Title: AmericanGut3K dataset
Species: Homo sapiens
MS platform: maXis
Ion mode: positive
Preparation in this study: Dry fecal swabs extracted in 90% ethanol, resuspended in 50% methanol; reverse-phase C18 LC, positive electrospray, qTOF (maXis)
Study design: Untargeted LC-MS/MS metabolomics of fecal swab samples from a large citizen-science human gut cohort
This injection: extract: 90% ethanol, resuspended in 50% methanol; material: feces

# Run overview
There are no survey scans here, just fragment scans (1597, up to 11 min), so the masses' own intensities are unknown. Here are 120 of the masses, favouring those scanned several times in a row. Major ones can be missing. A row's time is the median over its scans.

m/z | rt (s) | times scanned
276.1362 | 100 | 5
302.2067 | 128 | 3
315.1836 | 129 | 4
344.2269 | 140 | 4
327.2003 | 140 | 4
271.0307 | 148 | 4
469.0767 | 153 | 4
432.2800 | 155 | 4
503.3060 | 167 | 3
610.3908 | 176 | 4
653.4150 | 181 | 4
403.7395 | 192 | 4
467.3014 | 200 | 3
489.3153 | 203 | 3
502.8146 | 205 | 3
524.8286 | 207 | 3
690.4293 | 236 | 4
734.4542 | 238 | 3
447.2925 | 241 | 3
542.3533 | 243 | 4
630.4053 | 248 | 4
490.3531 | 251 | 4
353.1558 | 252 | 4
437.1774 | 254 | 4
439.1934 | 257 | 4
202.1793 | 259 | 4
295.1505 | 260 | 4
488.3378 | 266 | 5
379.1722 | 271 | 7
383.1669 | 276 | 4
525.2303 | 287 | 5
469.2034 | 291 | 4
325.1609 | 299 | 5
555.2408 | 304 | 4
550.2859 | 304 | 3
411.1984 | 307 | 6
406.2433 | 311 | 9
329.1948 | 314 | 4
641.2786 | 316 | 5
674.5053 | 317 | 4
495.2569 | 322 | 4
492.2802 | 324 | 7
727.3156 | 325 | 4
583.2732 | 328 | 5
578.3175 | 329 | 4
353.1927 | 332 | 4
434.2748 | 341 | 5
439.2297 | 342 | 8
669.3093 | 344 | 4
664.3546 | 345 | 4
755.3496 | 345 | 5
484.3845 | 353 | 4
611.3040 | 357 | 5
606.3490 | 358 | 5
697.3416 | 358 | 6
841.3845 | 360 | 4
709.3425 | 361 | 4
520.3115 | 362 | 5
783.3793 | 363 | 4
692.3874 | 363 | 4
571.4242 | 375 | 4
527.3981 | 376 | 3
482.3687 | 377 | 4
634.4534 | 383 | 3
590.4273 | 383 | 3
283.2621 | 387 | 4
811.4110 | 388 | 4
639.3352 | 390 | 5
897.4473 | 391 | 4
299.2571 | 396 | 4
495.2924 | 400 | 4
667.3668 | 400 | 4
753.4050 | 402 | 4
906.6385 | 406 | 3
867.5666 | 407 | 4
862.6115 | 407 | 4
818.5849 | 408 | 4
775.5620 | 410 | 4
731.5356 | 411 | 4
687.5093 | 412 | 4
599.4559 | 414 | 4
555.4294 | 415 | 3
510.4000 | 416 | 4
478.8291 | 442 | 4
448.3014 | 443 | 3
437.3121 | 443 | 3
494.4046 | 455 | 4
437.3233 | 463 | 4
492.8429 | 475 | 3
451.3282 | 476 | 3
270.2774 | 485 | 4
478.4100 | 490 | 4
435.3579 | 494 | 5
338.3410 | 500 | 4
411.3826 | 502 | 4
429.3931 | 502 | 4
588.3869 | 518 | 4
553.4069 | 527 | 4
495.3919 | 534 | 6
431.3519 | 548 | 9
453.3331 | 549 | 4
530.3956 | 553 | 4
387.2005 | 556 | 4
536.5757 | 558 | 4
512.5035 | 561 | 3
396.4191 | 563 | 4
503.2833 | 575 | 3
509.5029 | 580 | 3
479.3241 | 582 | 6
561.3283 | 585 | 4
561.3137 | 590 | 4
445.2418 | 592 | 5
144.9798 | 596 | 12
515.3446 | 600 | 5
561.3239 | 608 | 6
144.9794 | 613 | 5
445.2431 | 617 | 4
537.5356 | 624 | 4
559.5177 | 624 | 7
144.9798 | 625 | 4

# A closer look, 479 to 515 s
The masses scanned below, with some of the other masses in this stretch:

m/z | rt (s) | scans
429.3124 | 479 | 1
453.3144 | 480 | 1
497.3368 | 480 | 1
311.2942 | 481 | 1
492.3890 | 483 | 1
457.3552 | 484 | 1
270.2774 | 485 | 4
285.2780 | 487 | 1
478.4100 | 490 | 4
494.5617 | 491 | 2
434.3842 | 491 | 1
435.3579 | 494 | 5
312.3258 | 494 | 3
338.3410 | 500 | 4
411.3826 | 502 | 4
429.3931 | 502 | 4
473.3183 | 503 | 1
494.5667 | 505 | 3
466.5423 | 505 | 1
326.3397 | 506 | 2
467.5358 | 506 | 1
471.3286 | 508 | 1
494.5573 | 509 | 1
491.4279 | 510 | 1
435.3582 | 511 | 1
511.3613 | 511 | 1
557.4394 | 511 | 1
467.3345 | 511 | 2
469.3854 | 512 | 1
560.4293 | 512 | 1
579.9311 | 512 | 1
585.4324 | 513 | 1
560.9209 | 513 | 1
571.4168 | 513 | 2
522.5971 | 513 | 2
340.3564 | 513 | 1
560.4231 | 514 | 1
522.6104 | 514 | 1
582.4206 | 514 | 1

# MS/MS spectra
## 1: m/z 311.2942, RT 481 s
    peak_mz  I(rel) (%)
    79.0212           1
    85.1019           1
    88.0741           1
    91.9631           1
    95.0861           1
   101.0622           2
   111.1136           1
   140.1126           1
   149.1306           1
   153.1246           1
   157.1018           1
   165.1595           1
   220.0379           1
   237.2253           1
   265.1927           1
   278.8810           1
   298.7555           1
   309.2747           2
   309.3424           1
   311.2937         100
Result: Ion C20H39O2+, likely [M+H]+ of C20H38O2; structure open.

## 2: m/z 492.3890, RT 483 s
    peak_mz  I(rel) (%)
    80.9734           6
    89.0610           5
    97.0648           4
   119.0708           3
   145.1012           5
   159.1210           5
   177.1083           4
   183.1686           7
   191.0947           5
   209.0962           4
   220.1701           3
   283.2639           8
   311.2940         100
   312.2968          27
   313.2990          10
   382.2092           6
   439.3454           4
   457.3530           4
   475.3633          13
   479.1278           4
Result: Tentatively 2-[2-[2-(2-octadecanoyloxyethoxy)ethoxy]ethoxy]acetic acid, CCCCCCCCCCCCCCCCCC(=O)OCCOCCOCCOCC(=O)O or a related isomer (C26H50O7, [M+NH4]+). Confidence 0.63.
Peaks: 475.3633 C26H51O7+ loss of NH3; 457.3530 C26H49O6+ loss of H2O + NH3; 311.2940 C20H39O2+ loss of C6H15NO5; 283.2639 C18H35O2+; 145.1012 C11H13+; 97.0648 C6H9O+

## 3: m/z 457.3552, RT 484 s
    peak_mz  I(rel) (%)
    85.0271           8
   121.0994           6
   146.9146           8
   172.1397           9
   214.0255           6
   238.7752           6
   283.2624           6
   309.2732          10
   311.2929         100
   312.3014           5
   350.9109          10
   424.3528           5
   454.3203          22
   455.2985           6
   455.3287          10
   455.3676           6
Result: Appears at about the same time as scan 2, and the two masses fit one molecule, C26H50O7, as [M+NH4]+ there and [M+H-H2O]+ here. The ion is then C26H49O6+.
Peaks: 311.2929 C20H39O2+ loss of C6H10O4; 283.2624 C18H35O2+ loss of C8H14O4

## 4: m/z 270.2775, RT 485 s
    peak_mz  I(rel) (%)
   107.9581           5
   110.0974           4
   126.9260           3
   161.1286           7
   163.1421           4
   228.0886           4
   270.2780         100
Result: Tentative composition C17H36NO+. This scan alone may not settle the call.

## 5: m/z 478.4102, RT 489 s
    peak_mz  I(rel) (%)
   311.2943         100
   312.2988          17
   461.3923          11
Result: The ion is C26H56NO6+. Some main peaks are unassigned, so the spectrum may be mixed.

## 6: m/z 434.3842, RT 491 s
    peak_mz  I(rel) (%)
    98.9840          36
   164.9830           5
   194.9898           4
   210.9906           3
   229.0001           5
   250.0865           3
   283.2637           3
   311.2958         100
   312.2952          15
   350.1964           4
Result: The ion is C24H52NO5+. Some main peaks are unassigned, so the spectrum may be mixed.

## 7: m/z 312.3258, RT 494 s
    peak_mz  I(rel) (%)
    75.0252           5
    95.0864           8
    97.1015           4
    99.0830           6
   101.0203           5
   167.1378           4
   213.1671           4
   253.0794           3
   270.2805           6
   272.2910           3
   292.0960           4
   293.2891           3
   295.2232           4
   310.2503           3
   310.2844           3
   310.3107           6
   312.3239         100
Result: Tentative composition C20H42NO+.

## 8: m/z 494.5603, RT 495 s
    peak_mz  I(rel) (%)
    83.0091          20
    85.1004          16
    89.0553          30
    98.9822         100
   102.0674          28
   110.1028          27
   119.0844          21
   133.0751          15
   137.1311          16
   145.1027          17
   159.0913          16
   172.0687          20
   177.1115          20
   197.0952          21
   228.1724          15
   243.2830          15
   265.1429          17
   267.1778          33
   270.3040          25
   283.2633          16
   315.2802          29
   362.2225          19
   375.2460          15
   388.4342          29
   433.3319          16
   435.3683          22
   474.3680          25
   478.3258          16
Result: Low-mass fragments fit 159.0913 C10H11N2+, 133.0751 C8H9N2+, 85.1004 C6H13+. Commonly read as 159.0913 (tryptophan immonium), though other structures fit.

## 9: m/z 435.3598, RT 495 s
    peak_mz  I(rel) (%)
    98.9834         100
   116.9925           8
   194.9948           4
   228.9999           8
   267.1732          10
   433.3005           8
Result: [M+H]+ of C24H51O4P; best candidate, uncertain: Tris(2-ethylhexyl)phosphate, CCCCC(CC)COP(=O)(OCC(CC)CCCC)OCC(CC)CCCC. Confidence 0.53. Class: Organic phosphoric acids and derivatives. This scan alone may not settle the call.
Chance of each structure for C24H51O4P [M+H]+: Tris(2-ethylhexyl)phosphate, CCCCC(CC)COP(=O)(OCC(CC)CCCC)OCC(CC)CCCC: 53%; didodecyl hydrogen phosphate, CCCCCCCCCCCCOP(=O)(O)OCCCCCCCCCCCC: 5%; other: 42%
Peaks: 98.9834 H4O4P+

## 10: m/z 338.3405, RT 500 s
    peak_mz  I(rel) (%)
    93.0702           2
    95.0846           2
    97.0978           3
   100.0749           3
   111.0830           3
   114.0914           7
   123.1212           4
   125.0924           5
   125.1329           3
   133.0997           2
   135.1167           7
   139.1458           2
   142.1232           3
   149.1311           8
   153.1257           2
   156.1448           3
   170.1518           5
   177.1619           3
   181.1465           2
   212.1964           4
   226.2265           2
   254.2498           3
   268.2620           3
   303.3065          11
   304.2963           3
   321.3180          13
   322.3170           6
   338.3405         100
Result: The ion is C22H44NO+. This scan alone may not settle the call.

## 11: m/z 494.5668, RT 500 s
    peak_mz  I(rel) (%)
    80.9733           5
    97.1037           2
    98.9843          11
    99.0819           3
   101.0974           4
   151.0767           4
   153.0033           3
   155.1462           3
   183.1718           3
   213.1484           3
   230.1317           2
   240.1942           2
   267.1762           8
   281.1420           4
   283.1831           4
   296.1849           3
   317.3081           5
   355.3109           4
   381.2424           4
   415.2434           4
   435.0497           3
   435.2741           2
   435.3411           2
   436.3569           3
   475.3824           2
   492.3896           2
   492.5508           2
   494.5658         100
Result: Tentative composition C34H72N+. This scan alone may not settle the call.

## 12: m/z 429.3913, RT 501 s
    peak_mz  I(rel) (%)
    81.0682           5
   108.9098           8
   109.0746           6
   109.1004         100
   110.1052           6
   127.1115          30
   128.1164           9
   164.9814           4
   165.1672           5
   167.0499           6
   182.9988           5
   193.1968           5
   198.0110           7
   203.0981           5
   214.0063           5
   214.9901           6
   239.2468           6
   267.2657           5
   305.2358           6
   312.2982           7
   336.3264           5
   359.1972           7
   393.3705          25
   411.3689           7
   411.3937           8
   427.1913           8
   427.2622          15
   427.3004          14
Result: Tentative composition C26H53O4+. This scan alone may not settle the call. Confidence 0.87.
Peaks: 393.3705 C26H49O2+ loss of 2 H2O; 127.1115 C8H15O+; 109.1004 C8H13+

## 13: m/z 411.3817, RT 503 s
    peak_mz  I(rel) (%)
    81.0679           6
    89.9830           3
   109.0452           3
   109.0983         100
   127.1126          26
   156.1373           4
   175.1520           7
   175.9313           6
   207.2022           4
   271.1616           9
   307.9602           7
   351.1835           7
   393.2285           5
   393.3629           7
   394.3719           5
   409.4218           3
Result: The ion is C26H51O3+. This scan alone may not settle the call. Some main peaks are unassigned, so the spectrum may be mixed.

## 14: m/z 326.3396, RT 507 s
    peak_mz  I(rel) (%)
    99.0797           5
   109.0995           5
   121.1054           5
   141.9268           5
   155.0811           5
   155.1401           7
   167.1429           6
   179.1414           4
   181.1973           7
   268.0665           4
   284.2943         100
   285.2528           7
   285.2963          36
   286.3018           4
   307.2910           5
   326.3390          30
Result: Tentative composition C21H44NO+. This scan alone may not settle the call. Confidence 0.90.
Chance of each structure for C21H43NO [M+H]+: N-propan-2-yloctadecanamide, CCCCCCCCCCCCCCCCCC(=O)NC(C)C: 10%; 16-methyl-N-propan-2-ylheptadecanamide, CC(C)CCCCCCCCCCCCCCC(=O)NC(C)C: 5%; other: 85%
Peaks: 326.3390 C21H44NO+ (precursor); 284.2943 C18H38NO+ loss of C3H6; 167.1429 C11H19O+; 99.0797 C6H11O+

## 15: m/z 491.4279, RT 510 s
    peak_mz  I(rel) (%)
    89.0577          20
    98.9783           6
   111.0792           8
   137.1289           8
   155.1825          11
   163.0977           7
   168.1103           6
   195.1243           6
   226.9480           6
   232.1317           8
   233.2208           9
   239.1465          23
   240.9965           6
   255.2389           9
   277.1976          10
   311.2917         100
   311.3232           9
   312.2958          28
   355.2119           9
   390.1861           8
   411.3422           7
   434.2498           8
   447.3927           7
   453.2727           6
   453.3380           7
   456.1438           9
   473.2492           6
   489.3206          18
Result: Tentative composition C28H59O6+. This scan alone may not settle the call. Some main peaks are unassigned, so the spectrum may be mixed.

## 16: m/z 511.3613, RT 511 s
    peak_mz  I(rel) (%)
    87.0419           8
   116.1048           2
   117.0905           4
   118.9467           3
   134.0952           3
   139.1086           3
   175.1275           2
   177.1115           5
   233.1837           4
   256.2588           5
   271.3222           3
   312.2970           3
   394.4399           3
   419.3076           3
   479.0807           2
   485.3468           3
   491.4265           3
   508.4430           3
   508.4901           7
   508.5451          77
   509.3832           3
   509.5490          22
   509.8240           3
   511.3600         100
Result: Tentative composition C27H52NaO7+. Another ion of the same compound would help confirm this.

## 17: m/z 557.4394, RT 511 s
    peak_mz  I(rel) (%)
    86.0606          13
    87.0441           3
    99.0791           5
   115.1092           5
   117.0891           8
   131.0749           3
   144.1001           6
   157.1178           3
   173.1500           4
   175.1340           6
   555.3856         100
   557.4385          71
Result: Tentative composition C30H62NaO7+. Another ion of the same compound would help confirm this. Some main peaks are unassigned, so the spectrum may be mixed.

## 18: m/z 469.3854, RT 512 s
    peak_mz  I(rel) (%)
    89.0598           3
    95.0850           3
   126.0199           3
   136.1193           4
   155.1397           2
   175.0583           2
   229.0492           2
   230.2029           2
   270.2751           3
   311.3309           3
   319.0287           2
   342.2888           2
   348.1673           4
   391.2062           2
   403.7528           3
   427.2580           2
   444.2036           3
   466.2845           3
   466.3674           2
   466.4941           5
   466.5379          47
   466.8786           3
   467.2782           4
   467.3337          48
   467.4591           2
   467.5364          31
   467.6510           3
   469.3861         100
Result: Tentative composition C26H54NaO5+. Another ion of the same compound would help confirm this.

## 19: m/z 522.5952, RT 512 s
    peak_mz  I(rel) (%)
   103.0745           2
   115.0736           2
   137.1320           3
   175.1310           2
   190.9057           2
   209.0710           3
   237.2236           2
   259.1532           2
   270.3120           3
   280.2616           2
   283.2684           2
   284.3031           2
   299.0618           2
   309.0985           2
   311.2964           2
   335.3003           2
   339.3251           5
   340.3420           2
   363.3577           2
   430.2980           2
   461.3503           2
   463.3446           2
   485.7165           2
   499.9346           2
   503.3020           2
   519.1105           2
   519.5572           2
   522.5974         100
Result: Tentative composition C36H76N+. This scan alone may not settle the call.

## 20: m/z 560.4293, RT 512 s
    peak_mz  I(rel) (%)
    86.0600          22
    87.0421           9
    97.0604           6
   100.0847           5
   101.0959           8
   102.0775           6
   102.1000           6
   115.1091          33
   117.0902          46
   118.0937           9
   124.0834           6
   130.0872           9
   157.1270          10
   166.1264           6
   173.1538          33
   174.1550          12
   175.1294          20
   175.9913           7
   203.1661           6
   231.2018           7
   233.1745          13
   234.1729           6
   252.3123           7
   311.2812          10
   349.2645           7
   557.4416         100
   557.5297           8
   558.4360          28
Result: Low-mass fragments fit 173.1538 C10H21O2+, 86.0600 C4H8NO+.

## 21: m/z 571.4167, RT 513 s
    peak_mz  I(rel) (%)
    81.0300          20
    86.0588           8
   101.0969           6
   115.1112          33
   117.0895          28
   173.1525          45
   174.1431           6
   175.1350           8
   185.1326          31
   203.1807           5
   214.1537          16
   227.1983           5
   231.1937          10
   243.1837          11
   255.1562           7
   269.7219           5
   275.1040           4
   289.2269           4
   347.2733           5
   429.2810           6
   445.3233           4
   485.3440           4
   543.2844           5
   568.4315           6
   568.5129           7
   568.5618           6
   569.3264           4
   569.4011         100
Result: Low-mass fragments fit 101.0969 C6H13O+, 86.0588 C4H8NO+.

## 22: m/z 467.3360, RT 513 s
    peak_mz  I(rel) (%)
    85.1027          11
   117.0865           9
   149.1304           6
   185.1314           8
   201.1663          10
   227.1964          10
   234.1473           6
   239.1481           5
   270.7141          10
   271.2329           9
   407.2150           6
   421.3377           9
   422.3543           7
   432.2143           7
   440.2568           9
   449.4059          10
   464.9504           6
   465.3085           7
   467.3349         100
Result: Tentative composition C27H47O6+. This scan alone may not settle the call.

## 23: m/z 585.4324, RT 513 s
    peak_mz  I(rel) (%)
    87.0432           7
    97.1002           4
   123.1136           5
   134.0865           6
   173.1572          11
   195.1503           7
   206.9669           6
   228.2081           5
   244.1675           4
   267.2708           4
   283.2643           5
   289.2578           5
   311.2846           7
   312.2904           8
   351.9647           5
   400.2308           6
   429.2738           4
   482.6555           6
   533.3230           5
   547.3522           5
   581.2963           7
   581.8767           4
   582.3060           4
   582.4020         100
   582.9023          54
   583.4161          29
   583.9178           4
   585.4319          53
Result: Tentative composition C33H61O8+. This scan alone may not settle the call. Some main peaks are unassigned, so the spectrum may be mixed.

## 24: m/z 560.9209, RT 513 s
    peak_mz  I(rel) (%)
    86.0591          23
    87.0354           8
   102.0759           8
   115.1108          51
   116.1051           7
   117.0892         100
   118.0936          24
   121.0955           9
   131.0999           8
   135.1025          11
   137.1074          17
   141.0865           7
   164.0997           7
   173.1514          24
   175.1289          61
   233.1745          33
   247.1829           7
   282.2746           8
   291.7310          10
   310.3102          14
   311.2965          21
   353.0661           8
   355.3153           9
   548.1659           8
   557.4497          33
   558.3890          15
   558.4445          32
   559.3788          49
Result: Low-mass fragments fit 137.1074 C8H13N2+, 86.0591 C4H8NO+.

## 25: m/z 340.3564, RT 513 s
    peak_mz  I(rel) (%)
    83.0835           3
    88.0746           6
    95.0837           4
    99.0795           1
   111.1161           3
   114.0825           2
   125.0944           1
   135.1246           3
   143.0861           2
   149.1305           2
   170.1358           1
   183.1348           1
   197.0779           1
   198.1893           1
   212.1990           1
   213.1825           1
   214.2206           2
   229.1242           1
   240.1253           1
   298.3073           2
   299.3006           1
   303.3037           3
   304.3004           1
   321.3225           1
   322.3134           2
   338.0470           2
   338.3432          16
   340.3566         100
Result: Tentative composition C22H46NO+.

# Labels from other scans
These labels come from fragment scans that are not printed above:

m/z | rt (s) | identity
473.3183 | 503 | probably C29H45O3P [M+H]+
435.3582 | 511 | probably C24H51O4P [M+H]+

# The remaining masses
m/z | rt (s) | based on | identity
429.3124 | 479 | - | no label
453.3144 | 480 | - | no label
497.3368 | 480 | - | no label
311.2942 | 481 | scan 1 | probably C20H38O2 [M+H]+
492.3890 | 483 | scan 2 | tentatively 2-[2-[2-(2-octadecanoyloxyethoxy)ethoxy]ethoxy]acetic acid or an isomer, C26H50O7 [M+NH4]+, usually a lab contaminant
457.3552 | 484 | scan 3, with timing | probably [M+H-H2O]+ of the molecule that gives 492.3890 (C26H50O7), usually a lab contaminant
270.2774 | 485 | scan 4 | tentatively C17H36NO+
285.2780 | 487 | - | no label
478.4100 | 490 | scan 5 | probably C26H56NO6+ (the spectrum may be mixed)
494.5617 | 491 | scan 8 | no label
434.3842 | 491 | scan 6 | probably C24H52NO5+ (the spectrum may be mixed)
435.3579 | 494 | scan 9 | tentatively Tris(2-ethylhexyl)phosphate, C24H51O4P [M+H]+, usually a lab contaminant
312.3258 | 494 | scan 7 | tentatively C20H42NO+
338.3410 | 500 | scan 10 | probably C22H44NO+
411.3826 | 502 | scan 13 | probably C26H51O3+ (the spectrum may be mixed)
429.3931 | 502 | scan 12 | tentatively C26H53O4+
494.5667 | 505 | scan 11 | tentatively C34H72N+
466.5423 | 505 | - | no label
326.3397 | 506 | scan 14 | tentatively C21H44NO+
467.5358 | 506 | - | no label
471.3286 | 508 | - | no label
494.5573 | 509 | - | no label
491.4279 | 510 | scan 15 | tentatively C28H59O6+ (the spectrum may be mixed)
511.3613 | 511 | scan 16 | tentatively C27H52NaO7+
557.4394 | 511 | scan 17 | tentatively C30H62NaO7+ (the spectrum may be mixed)
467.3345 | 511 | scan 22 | tentatively C27H47O6+
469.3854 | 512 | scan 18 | tentatively C26H54NaO5+
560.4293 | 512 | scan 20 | no label
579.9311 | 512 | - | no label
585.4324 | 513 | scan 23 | tentatively C33H61O8+ (the spectrum may be mixed)
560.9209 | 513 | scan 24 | no label
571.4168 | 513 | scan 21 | no label
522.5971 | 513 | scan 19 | tentatively C36H76N+
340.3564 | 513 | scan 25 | tentatively C22H46NO+
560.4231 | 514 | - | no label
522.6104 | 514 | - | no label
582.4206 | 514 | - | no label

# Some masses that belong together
- At 483 s, 2 masses probably come from one molecule, tentatively 2-[2-[2-(2-octadecanoyloxyethoxy)ethoxy]ethoxy]acetic acid or an isomer (C26H50O7), usually a lab contaminant: 492.3890 [M+NH4]+ and 457.3552 [M+H-H2O]+.